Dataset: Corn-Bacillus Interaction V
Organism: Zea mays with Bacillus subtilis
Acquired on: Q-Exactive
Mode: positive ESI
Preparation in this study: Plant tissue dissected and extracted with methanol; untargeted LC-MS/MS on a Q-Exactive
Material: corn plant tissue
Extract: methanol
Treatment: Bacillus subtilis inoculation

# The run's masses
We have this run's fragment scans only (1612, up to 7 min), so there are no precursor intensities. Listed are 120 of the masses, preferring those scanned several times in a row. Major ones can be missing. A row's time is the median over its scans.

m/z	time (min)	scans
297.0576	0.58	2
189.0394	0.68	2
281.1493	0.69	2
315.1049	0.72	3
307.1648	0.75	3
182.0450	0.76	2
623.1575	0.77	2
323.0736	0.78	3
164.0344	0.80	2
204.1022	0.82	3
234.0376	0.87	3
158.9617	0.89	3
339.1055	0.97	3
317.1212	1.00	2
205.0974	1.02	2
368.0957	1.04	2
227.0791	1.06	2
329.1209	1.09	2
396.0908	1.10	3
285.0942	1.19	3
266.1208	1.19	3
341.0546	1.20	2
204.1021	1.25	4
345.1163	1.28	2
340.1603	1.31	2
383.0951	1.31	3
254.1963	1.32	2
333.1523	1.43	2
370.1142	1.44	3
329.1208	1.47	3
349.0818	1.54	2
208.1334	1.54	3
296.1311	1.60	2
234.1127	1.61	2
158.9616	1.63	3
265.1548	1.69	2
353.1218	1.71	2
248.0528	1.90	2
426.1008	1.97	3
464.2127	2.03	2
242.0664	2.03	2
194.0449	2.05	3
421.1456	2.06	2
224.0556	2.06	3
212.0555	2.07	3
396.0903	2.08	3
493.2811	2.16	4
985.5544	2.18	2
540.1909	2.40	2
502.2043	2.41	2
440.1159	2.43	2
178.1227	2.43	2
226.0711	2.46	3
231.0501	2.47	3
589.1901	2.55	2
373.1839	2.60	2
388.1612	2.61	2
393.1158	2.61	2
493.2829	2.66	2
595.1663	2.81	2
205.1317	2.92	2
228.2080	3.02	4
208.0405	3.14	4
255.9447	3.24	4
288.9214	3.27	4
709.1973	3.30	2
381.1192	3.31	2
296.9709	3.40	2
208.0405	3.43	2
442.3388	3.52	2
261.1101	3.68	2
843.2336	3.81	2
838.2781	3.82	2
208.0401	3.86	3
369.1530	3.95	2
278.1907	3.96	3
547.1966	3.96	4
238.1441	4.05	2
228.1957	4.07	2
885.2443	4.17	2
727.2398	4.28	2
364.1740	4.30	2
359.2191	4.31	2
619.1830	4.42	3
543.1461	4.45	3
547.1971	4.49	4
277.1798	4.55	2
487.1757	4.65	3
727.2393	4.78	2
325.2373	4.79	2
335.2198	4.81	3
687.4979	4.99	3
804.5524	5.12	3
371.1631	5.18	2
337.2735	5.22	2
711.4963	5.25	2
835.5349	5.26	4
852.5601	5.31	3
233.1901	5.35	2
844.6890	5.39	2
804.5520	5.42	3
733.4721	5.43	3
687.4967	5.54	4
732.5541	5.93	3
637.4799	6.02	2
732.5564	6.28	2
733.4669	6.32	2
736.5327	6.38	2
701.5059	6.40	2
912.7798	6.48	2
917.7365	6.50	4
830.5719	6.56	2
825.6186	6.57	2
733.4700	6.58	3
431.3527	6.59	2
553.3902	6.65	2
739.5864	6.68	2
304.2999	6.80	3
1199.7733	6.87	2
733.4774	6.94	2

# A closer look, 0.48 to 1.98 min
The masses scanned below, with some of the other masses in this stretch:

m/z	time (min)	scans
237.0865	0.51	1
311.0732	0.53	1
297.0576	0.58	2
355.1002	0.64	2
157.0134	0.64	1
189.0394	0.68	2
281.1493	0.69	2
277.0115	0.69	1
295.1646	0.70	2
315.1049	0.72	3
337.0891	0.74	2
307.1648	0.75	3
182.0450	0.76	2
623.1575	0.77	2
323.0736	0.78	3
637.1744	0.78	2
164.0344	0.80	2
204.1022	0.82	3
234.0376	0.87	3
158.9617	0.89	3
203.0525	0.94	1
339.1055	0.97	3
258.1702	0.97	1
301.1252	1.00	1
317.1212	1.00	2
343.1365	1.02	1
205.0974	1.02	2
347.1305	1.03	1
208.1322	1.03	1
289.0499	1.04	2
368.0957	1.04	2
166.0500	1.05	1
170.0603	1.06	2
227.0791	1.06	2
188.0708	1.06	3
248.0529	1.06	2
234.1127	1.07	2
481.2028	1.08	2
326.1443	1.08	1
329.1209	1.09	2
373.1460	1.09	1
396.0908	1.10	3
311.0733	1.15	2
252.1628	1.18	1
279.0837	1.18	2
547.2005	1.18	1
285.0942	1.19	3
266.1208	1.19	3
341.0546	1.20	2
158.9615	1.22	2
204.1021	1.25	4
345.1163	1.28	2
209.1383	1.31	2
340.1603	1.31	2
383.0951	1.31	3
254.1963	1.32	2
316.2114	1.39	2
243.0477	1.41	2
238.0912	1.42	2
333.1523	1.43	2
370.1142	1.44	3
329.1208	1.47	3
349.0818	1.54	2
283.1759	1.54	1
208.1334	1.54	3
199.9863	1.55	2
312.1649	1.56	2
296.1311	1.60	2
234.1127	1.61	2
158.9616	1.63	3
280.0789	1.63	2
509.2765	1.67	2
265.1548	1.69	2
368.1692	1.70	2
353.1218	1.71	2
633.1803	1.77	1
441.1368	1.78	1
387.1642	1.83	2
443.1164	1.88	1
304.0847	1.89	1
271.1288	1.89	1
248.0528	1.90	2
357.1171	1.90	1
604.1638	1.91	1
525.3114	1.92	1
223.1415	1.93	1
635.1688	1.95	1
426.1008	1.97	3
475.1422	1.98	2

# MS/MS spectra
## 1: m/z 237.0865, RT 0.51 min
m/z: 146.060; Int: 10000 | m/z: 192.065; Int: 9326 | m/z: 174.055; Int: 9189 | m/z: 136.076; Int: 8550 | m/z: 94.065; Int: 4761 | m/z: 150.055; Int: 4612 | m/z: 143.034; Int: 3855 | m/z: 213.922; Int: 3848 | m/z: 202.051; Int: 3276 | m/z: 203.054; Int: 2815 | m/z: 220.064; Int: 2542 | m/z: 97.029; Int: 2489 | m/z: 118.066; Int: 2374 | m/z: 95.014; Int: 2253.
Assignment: Level 3: C11H12N2O4 | [M+H]+ | Formylkynurenine or isomer | C(N)(CC(=O)c1ccccc1NC=O)C(=O)O.
Peaks: 94.065 C6H8N+; 136.076 C8H10NO+; 146.060 C9H8NO+ (loss of C2H5NO3); 150.055 C8H8NO2+ (loss of C3H5NO2); 174.055 C10H8NO2+ (loss of CH5NO2); 192.065 C10H10NO3+ (loss of CH3NO); 202.051 C11H8NO3+ (loss of H2O + NH3)

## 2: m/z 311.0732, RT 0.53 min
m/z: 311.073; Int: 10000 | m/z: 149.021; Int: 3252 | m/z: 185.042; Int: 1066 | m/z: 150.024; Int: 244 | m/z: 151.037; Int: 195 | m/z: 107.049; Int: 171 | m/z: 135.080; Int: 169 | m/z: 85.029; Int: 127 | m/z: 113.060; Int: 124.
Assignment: Composition C12H16NaO8+; not identified further. May be an in-source fragment. Estimated probability 0.94.
Peaks: 107.049 C7H7O+; 135.080 C9H11O+; 149.021 C6H6NaO3+; 151.037 C6H8NaO3+; 185.042 C6H10NaO5+; 311.073 precursor

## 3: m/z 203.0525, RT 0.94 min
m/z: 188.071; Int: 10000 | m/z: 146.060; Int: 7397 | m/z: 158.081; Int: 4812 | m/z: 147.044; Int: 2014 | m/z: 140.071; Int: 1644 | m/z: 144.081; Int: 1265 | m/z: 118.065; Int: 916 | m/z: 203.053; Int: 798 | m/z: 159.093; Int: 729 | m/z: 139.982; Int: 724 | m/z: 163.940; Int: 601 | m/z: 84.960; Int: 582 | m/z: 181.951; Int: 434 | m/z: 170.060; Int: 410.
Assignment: Reads as calcium adduct ion (CaC6H15N2OS+). Estimated probability 0.60.

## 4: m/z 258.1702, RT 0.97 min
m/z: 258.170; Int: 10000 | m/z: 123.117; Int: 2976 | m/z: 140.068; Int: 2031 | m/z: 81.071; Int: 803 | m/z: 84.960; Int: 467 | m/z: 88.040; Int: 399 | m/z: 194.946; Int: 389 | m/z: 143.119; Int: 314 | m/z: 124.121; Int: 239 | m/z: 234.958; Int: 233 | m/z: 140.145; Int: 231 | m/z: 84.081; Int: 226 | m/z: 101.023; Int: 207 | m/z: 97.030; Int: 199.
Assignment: Likely formula C13H20O4 ([M+NH4]+, ion C13H24NO4+). This scan alone may not settle the call. Estimated probability 0.75.
Peaks: 81.071 C6H9+; 101.023 C4H5O3+; 123.117 C9H15+; 258.170 precursor

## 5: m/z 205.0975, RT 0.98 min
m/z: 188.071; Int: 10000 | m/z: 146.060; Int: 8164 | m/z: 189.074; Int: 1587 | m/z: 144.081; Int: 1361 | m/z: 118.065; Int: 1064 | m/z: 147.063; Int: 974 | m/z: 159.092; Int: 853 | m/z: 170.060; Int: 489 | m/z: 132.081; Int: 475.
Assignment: [M+H]+ of Tryptophan (C11H12N2O2); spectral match. NC(Cc1c[nH]c2ccccc12)C(=O)O Alternative with the same formula: O=C(O)CNCc1c[nH]c2ccccc12.
Peaks: 118.065 C8H8N+ (loss of C3H5NO2); 132.081 C9H10N+ (loss of C2H3NO2); 144.081 C10H10N+ (loss of CH3NO2); 146.060 C9H8NO+ (loss of C2H5NO); 159.092 C10H11N2+ (loss of CH2O2); 170.060 C11H8NO+ (loss of H2O + NH3); 188.071 C11H10NO2+ (loss of NH3)

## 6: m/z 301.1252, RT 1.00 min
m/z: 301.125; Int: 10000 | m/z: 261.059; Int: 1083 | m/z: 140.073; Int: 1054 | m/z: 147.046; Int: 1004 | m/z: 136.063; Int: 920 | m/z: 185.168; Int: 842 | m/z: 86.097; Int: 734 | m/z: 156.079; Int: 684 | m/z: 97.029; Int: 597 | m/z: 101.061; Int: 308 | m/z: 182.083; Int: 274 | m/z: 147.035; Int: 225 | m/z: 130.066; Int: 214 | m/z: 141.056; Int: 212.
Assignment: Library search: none. No formula scored well. Low-mass fragments fit 97.029 C5H5O2+, 86.097 C5H12N+. Commonly read as 86.097 (leucine or isoleucine immonium), though other structures fit.

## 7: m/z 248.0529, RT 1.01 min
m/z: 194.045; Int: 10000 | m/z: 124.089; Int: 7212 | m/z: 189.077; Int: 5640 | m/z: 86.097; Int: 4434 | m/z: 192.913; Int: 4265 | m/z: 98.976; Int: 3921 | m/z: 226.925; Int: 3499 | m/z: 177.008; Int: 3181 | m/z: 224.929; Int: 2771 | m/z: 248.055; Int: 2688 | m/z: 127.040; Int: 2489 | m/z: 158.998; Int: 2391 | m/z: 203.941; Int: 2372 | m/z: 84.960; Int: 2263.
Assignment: Tentative composition C10H11NNaO5+. Another ion of the same compound would help confirm this. Some main peaks are unassigned, so the spectrum may be mixed.

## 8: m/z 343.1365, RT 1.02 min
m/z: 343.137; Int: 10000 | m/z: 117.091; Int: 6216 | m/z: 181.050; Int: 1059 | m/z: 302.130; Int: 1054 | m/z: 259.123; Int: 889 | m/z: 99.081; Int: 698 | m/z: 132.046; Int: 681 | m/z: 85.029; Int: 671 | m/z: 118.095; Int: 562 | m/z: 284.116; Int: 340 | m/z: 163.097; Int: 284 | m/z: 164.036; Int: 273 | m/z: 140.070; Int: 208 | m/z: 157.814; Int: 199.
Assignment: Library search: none. No formula scored well. Low-mass fragments fit 99.081 C6H11O+, 85.029 C4H5O2+.

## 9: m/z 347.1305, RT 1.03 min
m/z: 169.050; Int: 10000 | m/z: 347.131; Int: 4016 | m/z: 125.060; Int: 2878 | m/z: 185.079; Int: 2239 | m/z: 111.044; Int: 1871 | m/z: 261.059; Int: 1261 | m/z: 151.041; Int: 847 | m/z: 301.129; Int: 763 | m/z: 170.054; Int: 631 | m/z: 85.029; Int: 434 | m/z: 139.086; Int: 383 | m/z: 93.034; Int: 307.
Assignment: Likely formula C13H24O9 ([M+Na]+, ion C13H24NaO9+). This scan alone may not settle the call. Estimated probability 0.86.
Peaks: 85.029 C4H5O2+; 111.044 C6H7O2+; 125.060 C7H9O2+; 169.050 C8H9O4+; 185.079 C7H14NaO4+; 261.059 C8H14NaO8+ (loss of C5H10O); 347.131 precursor

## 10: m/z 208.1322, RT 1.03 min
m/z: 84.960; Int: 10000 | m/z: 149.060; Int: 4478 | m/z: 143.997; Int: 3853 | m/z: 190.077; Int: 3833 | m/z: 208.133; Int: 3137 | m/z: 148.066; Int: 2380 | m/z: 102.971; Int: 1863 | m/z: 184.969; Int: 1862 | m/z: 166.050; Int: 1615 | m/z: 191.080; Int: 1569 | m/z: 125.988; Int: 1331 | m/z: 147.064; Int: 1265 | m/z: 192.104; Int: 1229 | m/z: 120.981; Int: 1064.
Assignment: Tentative composition C12H18NO2+. The call may need more than this one scan. Some main peaks are unassigned, so the spectrum may be mixed.

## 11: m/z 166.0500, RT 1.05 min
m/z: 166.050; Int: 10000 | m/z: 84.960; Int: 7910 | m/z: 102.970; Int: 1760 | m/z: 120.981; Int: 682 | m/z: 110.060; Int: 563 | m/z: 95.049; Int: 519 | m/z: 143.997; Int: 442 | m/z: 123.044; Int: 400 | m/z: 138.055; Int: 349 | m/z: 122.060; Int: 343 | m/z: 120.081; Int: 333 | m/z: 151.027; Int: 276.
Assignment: Reads as calcium adduct ion (CaC2H12N3O3+). Estimated probability 0.59.

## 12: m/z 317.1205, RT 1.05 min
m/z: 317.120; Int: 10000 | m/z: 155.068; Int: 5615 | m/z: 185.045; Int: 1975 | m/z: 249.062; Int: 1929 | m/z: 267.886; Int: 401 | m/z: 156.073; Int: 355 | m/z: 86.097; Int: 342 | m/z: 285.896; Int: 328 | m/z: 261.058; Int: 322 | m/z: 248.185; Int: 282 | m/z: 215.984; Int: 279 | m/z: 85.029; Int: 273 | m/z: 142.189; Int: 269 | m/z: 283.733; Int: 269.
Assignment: Tentative composition C12H22NaO8+. Estimated probability 0.66.
Peaks: 85.029 C4H5O2+; 155.068 C6H12NaO3+; 261.058 C8H14NaO8+ (loss of C4H8); 317.120 precursor

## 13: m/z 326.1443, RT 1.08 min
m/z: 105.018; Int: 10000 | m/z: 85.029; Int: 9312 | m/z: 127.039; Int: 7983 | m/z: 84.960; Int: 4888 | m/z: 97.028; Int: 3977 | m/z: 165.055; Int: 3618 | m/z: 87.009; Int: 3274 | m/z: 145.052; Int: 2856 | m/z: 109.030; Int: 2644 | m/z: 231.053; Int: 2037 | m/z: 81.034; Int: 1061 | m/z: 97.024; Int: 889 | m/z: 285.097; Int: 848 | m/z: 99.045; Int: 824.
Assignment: Composition C12H24NO9+; not identified further. This scan alone may not settle the call. Estimated probability 0.94.
Peaks: 81.034 C5H5O+; 85.029 C4H5O2+; 87.009 C3H3O3+; 97.028 C5H5O2+; 99.045 C5H7O2+; 105.018 C3H5O4+; 127.039 C6H7O3+; 165.055 C9H9O3+

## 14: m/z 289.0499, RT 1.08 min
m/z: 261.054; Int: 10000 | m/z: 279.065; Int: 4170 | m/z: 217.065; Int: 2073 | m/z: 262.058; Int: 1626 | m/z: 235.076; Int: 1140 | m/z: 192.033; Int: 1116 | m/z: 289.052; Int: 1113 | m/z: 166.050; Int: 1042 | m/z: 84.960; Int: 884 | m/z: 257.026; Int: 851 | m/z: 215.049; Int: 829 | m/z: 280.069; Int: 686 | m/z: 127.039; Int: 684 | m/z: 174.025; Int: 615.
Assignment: Reads as iron adduct ion (FeC14H17O3+). This scan alone may not settle the call. Estimated probability 0.62.

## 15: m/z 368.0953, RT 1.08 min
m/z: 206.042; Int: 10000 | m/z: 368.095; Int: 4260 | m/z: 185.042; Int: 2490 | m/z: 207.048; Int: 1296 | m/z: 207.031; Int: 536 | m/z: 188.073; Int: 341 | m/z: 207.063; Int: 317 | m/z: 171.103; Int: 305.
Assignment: Likely formula C14H19NO9 ([M+Na]+, ion C14H19NNaO9+). Another ion of the same compound would help confirm this. Estimated probability 0.71.
Peaks: 185.042 C6H10NaO5+; 206.042 C8H9NNaO4+; 368.095 precursor

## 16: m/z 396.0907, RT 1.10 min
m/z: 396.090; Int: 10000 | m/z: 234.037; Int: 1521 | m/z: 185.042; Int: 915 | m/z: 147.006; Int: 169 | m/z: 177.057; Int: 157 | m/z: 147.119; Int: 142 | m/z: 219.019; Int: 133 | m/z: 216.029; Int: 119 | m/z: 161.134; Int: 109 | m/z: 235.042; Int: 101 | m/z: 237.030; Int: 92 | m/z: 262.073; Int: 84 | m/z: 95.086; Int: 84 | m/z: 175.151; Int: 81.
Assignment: Tentative composition C15H19NNaO10+. This scan alone may not settle the call. Estimated probability 0.81.
Chance of each structure for C15H19NO10 [M+Na]+: DIMBOA + O-Hex, COc1ccc2c(c1)OC(OC1OC(CO)C(O)C(O)C1O)C(=O)N2O 19%; something else 81%
Peaks: 95.086 C7H11+; 147.006 C6H4NaO3+; 177.057 C13H7N+•; 185.042 C6H10NaO5+; 216.029 C11H6NO4+; 234.037 C9H9NNaO5+; 396.090 precursor

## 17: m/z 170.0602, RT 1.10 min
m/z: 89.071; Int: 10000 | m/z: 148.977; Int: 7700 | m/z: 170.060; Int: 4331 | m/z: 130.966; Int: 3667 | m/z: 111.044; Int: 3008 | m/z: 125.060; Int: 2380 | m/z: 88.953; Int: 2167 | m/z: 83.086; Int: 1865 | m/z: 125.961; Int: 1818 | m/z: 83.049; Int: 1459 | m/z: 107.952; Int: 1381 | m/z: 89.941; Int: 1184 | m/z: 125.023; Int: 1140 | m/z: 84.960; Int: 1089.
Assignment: Tentative composition C11H8NO+. Another ion of the same compound would help confirm this. Some main peaks are unassigned, so the spectrum may be mixed.

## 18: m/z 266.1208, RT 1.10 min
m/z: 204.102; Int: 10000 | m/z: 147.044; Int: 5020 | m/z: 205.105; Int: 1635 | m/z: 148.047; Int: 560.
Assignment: Likely formula C14H20NO2S ([M]+, ion C14H20NO2S+). Estimated probability 0.87.
Chance of each structure for C14H20NO2S [M]+: C[S+](C)CCCNC(=O)C=Cc1ccc(O)cc1 (in silico) 24%; something else 76%
Peaks: 147.044 C9H7O2+; 204.102 C12H14NO2+ (loss of C2H6S)

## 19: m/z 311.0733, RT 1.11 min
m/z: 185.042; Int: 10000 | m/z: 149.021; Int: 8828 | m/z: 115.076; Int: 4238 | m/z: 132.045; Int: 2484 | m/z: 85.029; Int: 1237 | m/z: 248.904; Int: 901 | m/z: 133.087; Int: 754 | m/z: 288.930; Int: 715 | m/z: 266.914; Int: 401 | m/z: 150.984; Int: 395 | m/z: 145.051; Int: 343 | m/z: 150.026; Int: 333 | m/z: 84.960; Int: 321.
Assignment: Likely formula C12H16O8 ([M+Na]+, ion C12H16NaO8+). Estimated probability 0.83.
Peaks: 85.029 C4H5O2+; 115.076 C6H11O2+; 149.021 C6H6NaO3+; 185.042 C6H10NaO5+

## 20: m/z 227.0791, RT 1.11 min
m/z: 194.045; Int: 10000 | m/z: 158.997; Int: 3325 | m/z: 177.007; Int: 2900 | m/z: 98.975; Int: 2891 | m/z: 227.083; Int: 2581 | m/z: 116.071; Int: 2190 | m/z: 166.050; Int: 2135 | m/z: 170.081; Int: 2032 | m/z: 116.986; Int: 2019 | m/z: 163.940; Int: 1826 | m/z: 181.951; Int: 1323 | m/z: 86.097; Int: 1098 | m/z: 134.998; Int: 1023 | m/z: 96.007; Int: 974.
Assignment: Comes out with scan 5, and together they fit one molecule, C11H12N2O2, as [M+H]+ there and [M+Na]+ here. So this ion is probably C11H12N2NaO2+.

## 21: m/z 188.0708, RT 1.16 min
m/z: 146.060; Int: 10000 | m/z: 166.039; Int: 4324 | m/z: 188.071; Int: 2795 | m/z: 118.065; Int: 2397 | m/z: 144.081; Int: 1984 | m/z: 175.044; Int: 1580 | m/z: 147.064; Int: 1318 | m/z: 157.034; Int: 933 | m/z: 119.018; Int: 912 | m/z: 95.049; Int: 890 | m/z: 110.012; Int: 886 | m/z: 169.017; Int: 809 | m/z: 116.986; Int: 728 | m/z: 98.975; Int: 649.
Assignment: Elutes with scan 5, and together they fit one molecule, C11H12N2O2, as [M+H]+ there and [M+H-NH3]+ here. The ion is then C11H10NO2+.
Peaks: 95.049 C6H7O+ (loss of C5H3NO); 118.065 C8H8N+ (loss of C3H2O2); 144.081 C10H10N+ (loss of CO2); 146.060 C9H8NO+ (loss of C2H2O); 188.071 precursor

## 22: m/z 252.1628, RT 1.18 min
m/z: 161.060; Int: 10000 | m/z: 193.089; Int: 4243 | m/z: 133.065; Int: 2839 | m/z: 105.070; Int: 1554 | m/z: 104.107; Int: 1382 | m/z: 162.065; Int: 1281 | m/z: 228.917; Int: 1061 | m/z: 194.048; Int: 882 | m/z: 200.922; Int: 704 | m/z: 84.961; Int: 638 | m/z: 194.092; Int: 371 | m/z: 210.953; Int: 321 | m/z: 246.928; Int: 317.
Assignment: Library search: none. No formula scored well. Neutral losses: C3H9N to 193.089. Low-mass fragments fit 104.107 C5H14NO+.

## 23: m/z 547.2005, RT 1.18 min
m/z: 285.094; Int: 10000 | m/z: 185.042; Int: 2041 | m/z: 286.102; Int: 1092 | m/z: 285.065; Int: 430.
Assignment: Composition C22H36NaO14+; not identified further. Estimated probability 0.96.
Peaks: 185.042 C6H10NaO5+; 285.094 C11H18NaO7+

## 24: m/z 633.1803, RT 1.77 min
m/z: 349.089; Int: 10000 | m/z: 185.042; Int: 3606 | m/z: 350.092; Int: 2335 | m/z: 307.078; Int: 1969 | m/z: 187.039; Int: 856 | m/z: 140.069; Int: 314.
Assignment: Likely formula C28H34O15 ([M+Na]+, ion C28H34NaO15+). Estimated probability 0.92.
Peaks: 185.042 C6H10NaO5+; 187.039 C11H7O3+; 307.078 C13H16NaO7+; 349.089 C15H18NaO8+

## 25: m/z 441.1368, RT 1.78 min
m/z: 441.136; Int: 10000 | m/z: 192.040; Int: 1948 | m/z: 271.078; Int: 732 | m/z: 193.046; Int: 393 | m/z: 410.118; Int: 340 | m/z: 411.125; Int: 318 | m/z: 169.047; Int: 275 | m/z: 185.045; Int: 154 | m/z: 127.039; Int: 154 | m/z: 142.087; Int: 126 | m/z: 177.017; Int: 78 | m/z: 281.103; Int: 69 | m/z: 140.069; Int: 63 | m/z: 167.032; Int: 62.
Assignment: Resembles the [M+Na]+ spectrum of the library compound (COc1cc(OC2OC(COC3OCC(O)(CO)C3O)C(O)C(O)C2O)cc(OC)c1O, m/z 487.1422); the precursor differs by -CH2O2. Likely C18H26O11, observed as [M+Na]+. Treat the relationship as a lead only.
Peaks: 127.039 C6H7O3+; 192.040 C8H9NaO4+•; 271.078 C10H16NaO7+; 410.118 C17H23NaO10+•; 411.125 C17H24NaO10+ (loss of CH2O); 441.136 precursor

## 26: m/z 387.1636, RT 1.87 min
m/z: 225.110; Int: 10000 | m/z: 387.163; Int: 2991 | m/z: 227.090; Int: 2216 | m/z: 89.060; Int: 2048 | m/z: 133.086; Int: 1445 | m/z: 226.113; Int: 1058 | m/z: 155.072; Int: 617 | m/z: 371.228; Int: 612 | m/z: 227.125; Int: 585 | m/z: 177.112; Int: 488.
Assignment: Likely formula C16H28O9 ([M+Na]+, ion C16H28NaO9+). This scan alone may not settle the call. Estimated probability 0.83.
Peaks: 89.060 C4H9O2+; 133.086 C6H13O3+; 177.112 C8H17O4+; 225.110 C10H18NaO4+; 227.090 C9H16NaO5+; 227.125 C10H20NaO4+; 387.163 precursor

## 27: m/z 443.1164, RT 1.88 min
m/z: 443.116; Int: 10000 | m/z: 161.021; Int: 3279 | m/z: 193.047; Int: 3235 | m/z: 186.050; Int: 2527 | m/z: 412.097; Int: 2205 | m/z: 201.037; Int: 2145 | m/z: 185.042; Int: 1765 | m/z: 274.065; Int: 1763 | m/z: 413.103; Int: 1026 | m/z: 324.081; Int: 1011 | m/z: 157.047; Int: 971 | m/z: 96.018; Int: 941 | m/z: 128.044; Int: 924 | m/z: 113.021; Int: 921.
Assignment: Likely formula C17H24O12 ([M+Na]+, ion C17H24NaO12+). Estimated probability 0.81.
Peaks: 113.021 C3H6NaO3+; 157.047 C5H10NaO4+; 161.021 C7H6NaO3+; 185.042 C6H10NaO5+; 193.047 C8H10NaO4+; 201.037 C6H10NaO6+; 324.081 C13H17NaO8+•; 412.097 C16H21NaO11+•; 443.116 precursor

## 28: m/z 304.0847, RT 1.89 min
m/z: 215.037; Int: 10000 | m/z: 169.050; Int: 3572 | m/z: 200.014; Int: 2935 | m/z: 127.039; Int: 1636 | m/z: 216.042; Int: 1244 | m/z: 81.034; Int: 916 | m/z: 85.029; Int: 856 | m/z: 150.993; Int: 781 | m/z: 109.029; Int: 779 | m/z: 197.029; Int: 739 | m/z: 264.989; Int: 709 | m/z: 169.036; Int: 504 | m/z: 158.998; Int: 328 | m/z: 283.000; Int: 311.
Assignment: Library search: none. No formula scored well. Low-mass fragments fit 109.029 C6H5O2+, 85.029 C4H5O2+, 81.034 C5H5O+.

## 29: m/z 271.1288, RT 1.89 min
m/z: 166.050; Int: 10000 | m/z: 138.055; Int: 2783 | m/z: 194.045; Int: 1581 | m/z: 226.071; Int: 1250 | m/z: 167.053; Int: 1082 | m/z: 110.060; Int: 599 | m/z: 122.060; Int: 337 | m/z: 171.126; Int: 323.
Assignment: Tentative composition C12H19N2O5+. Estimated probability 0.52.
Chance of each structure for C12H15NO5 [M+NH4]+: CCOC1Oc2cc(OC)ccc2N(OC)C1=O (in silico) 11%; something else 89%
Peaks: 110.060 C6H8NO+; 138.055 C7H8NO2+; 166.050 C8H8NO3+; 194.045 C9H8NO4+; 226.071 C10H12NO5+ (loss of C2H7N)

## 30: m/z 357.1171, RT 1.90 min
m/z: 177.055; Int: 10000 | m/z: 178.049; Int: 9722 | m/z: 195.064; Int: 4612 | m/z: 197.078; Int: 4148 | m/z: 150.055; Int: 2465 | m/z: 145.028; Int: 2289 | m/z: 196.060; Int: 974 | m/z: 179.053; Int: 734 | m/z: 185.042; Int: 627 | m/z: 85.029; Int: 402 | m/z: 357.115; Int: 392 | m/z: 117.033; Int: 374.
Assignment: Tentative composition C16H21O9+. Another ion of the same compound would help confirm this. Estimated probability 0.84.
Peaks: 85.029 C4H5O2+; 145.028 C9H5O2+; 177.055 C10H9O3+; 195.064 C10H11O4+; 357.115 precursor

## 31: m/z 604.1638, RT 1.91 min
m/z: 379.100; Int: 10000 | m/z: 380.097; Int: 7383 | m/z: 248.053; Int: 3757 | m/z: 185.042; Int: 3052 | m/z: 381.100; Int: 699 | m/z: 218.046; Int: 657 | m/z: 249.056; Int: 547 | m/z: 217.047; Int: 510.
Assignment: Likely formula C26H31NO14 ([M+Na]+, ion C26H31NNaO14+). Estimated probability 0.76.
Peaks: 185.042 C6H10NaO5+; 217.047 C10H10NaO4+; 218.046 C11H8NO4+; 248.053 C10H11NNaO5+; 379.100 C16H20NaO9+

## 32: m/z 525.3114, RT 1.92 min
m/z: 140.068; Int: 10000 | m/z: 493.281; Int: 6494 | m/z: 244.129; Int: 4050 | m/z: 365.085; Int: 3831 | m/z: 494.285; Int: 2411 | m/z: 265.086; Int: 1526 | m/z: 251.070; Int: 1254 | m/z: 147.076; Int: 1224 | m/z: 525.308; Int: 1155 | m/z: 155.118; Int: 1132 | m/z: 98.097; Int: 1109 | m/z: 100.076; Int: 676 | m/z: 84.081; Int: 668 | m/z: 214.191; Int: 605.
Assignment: Likely formula C29H40N4O5 ([M+H]+, ion C29H41N4O5+). This scan alone may not settle the call. Estimated probability 0.83.
Chance of each structure for C29H40N4O5 [M+H]+: COc1cc(C=CC(=O)N(CCCNCCCCNCCCN)C(=O)C=Cc2ccc(O)cc2)ccc1O 13%; COc1cc(C=CC(=O)N2CCCCNCCCNC(c3ccc(O)cc3)CC(=O)NCCC2)ccc1O (in silico) 7%; something else 80%
Peaks: 84.081 C5H10N+; 98.097 C6H12N+; 100.076 C5H10NO+; 147.076 C5H11N2O3+; 155.118 C8H15N2O+; 214.191 C11H24N3O+; 244.129 C10H18N3O4+; 251.070 C16H11O3+; 265.086 C17H13O3+; 493.281 C28H37N4O4+ (loss of CH4O); 525.308 precursor

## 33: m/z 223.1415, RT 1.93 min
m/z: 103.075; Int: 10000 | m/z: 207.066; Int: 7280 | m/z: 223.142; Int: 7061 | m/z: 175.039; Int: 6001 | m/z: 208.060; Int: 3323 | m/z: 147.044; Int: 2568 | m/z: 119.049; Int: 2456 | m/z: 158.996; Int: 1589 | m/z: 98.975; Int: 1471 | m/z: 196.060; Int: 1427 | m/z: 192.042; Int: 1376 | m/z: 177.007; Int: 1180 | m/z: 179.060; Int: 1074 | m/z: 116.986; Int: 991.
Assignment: Composition C10H20N2NaO2+; not identified further. Another ion of the same compound would help confirm this. Some main peaks are unassigned, so the spectrum may be mixed.

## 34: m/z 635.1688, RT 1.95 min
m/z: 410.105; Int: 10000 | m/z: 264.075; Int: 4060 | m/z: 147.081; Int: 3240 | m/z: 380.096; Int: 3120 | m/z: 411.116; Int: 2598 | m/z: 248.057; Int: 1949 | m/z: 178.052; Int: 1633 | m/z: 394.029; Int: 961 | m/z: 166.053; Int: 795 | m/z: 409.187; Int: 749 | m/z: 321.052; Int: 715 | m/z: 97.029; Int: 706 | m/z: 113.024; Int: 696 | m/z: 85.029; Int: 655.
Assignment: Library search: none. No formula scored well. Low-mass fragments fit 113.024 C5H5O3+, 97.029 C5H5O2+, 85.029 C4H5O2+.

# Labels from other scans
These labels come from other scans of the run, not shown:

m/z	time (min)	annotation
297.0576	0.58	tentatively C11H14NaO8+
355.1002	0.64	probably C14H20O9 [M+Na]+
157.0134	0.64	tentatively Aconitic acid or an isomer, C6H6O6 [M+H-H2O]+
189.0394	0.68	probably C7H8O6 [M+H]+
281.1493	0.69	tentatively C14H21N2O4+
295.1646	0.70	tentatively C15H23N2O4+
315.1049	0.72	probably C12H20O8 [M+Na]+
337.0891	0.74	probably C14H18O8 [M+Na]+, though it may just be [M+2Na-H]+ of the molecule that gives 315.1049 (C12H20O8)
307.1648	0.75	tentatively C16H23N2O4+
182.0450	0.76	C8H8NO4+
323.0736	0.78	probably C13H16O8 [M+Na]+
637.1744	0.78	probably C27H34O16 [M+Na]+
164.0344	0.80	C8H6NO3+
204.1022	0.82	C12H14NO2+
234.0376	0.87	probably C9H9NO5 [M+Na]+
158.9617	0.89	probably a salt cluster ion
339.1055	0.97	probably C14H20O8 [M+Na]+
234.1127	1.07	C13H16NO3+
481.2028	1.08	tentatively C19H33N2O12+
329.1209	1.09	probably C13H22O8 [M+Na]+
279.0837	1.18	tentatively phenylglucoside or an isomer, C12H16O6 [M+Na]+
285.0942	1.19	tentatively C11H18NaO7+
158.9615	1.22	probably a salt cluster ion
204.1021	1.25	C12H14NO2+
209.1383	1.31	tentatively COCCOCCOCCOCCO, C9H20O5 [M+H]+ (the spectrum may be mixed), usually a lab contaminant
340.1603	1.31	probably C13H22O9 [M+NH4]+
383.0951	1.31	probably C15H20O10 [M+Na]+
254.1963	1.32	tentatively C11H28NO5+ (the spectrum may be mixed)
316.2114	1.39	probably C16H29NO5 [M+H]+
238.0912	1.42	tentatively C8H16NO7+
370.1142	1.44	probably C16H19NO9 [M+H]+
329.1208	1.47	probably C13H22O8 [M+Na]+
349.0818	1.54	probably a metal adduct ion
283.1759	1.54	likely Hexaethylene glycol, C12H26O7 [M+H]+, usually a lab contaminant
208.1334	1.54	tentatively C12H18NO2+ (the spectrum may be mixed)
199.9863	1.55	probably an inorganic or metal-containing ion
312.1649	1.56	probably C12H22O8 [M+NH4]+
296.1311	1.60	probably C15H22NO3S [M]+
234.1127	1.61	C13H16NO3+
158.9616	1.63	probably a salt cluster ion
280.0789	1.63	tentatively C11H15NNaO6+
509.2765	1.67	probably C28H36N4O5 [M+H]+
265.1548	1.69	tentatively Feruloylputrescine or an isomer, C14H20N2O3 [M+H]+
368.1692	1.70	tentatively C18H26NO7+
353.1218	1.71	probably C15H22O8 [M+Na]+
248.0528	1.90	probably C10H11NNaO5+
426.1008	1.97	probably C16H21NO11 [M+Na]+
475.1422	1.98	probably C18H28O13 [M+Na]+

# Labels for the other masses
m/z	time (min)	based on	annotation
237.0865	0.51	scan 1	tentatively Formylkynurenine or an isomer, C11H12N2O4 [M+H]+
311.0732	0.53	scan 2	C12H16NaO8+
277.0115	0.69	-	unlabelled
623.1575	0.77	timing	probably [2M+Na]+ of the molecule that gives 323.0736 (C13H16O8)
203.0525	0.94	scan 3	probably a calcium adduct ion
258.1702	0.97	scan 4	probably C13H20O4 [M+NH4]+
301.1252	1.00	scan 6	unlabelled
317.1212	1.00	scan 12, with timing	tentatively C12H22NaO8+, though it may just be [M+H]+ of the molecule that gives 339.1055 (C14H20O8)
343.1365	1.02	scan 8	unlabelled
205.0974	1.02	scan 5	putatively Tryptophan or an isomer, C11H12N2O2 [M+H]+
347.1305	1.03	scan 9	probably C13H24O9 [M+Na]+
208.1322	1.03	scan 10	tentatively C12H18NO2+ (the spectrum may be mixed)
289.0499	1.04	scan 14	probably an iron adduct ion
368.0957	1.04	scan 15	probably C14H19NO9 [M+Na]+
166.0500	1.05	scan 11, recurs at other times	probably a calcium adduct ion (perhaps background, or a peak's tail)
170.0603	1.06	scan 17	tentatively C11H8NO+ (the spectrum may be mixed)
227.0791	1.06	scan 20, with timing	probably [M+Na]+ of the molecule that gives 205.0974 (putatively Tryptophan or an isomer)
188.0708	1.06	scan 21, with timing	probably [M+H-NH3]+ of the molecule that gives 205.0974 (putatively Tryptophan or an isomer)
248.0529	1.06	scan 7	tentatively C10H11NNaO5+ (the spectrum may be mixed)
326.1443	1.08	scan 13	probably C12H24NO9+
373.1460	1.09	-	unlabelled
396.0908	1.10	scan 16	tentatively C15H19NNaO10+
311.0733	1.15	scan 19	probably C12H16O8 [M+Na]+
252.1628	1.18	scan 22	unlabelled
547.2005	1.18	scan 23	C22H36NaO14+
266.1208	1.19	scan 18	probably C14H20NO2S [M]+
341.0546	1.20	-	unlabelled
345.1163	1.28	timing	probably [M+Na]+ of the molecule that gives 340.1603 (C13H22O9)
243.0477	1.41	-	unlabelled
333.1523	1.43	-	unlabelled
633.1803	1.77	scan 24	probably C28H34O15 [M+Na]+
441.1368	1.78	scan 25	probably C18H26O11 [M+Na]+
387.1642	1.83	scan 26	probably C16H28O9 [M+Na]+
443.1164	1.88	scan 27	probably C17H24O12 [M+Na]+
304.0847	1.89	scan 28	unlabelled
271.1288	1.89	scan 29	tentatively C12H19N2O5+
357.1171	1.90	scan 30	tentatively C16H21O9+
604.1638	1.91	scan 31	probably C26H31NO14 [M+Na]+
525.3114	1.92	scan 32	probably C29H40N4O5 [M+H]+
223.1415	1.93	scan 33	probably C10H20N2NaO2+ (the spectrum may be mixed)
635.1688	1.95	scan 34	unlabelled

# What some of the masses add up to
- At 0.78 min, 2 masses probably come from one molecule, C13H16O8: 323.0736 [M+Na]+ and 623.1575 [2M+Na]+.
- At 1.02 min, 3 masses probably come from one molecule, putatively Tryptophan or an isomer (C11H12N2O2): 205.0974 [M+H]+, 227.0791 [M+Na]+ and 188.0708 [M+H-NH3]+.
- At 1.31 min, 2 masses probably come from one molecule, C13H22O9: 340.1603 [M+NH4]+ and 345.1163 [M+Na]+.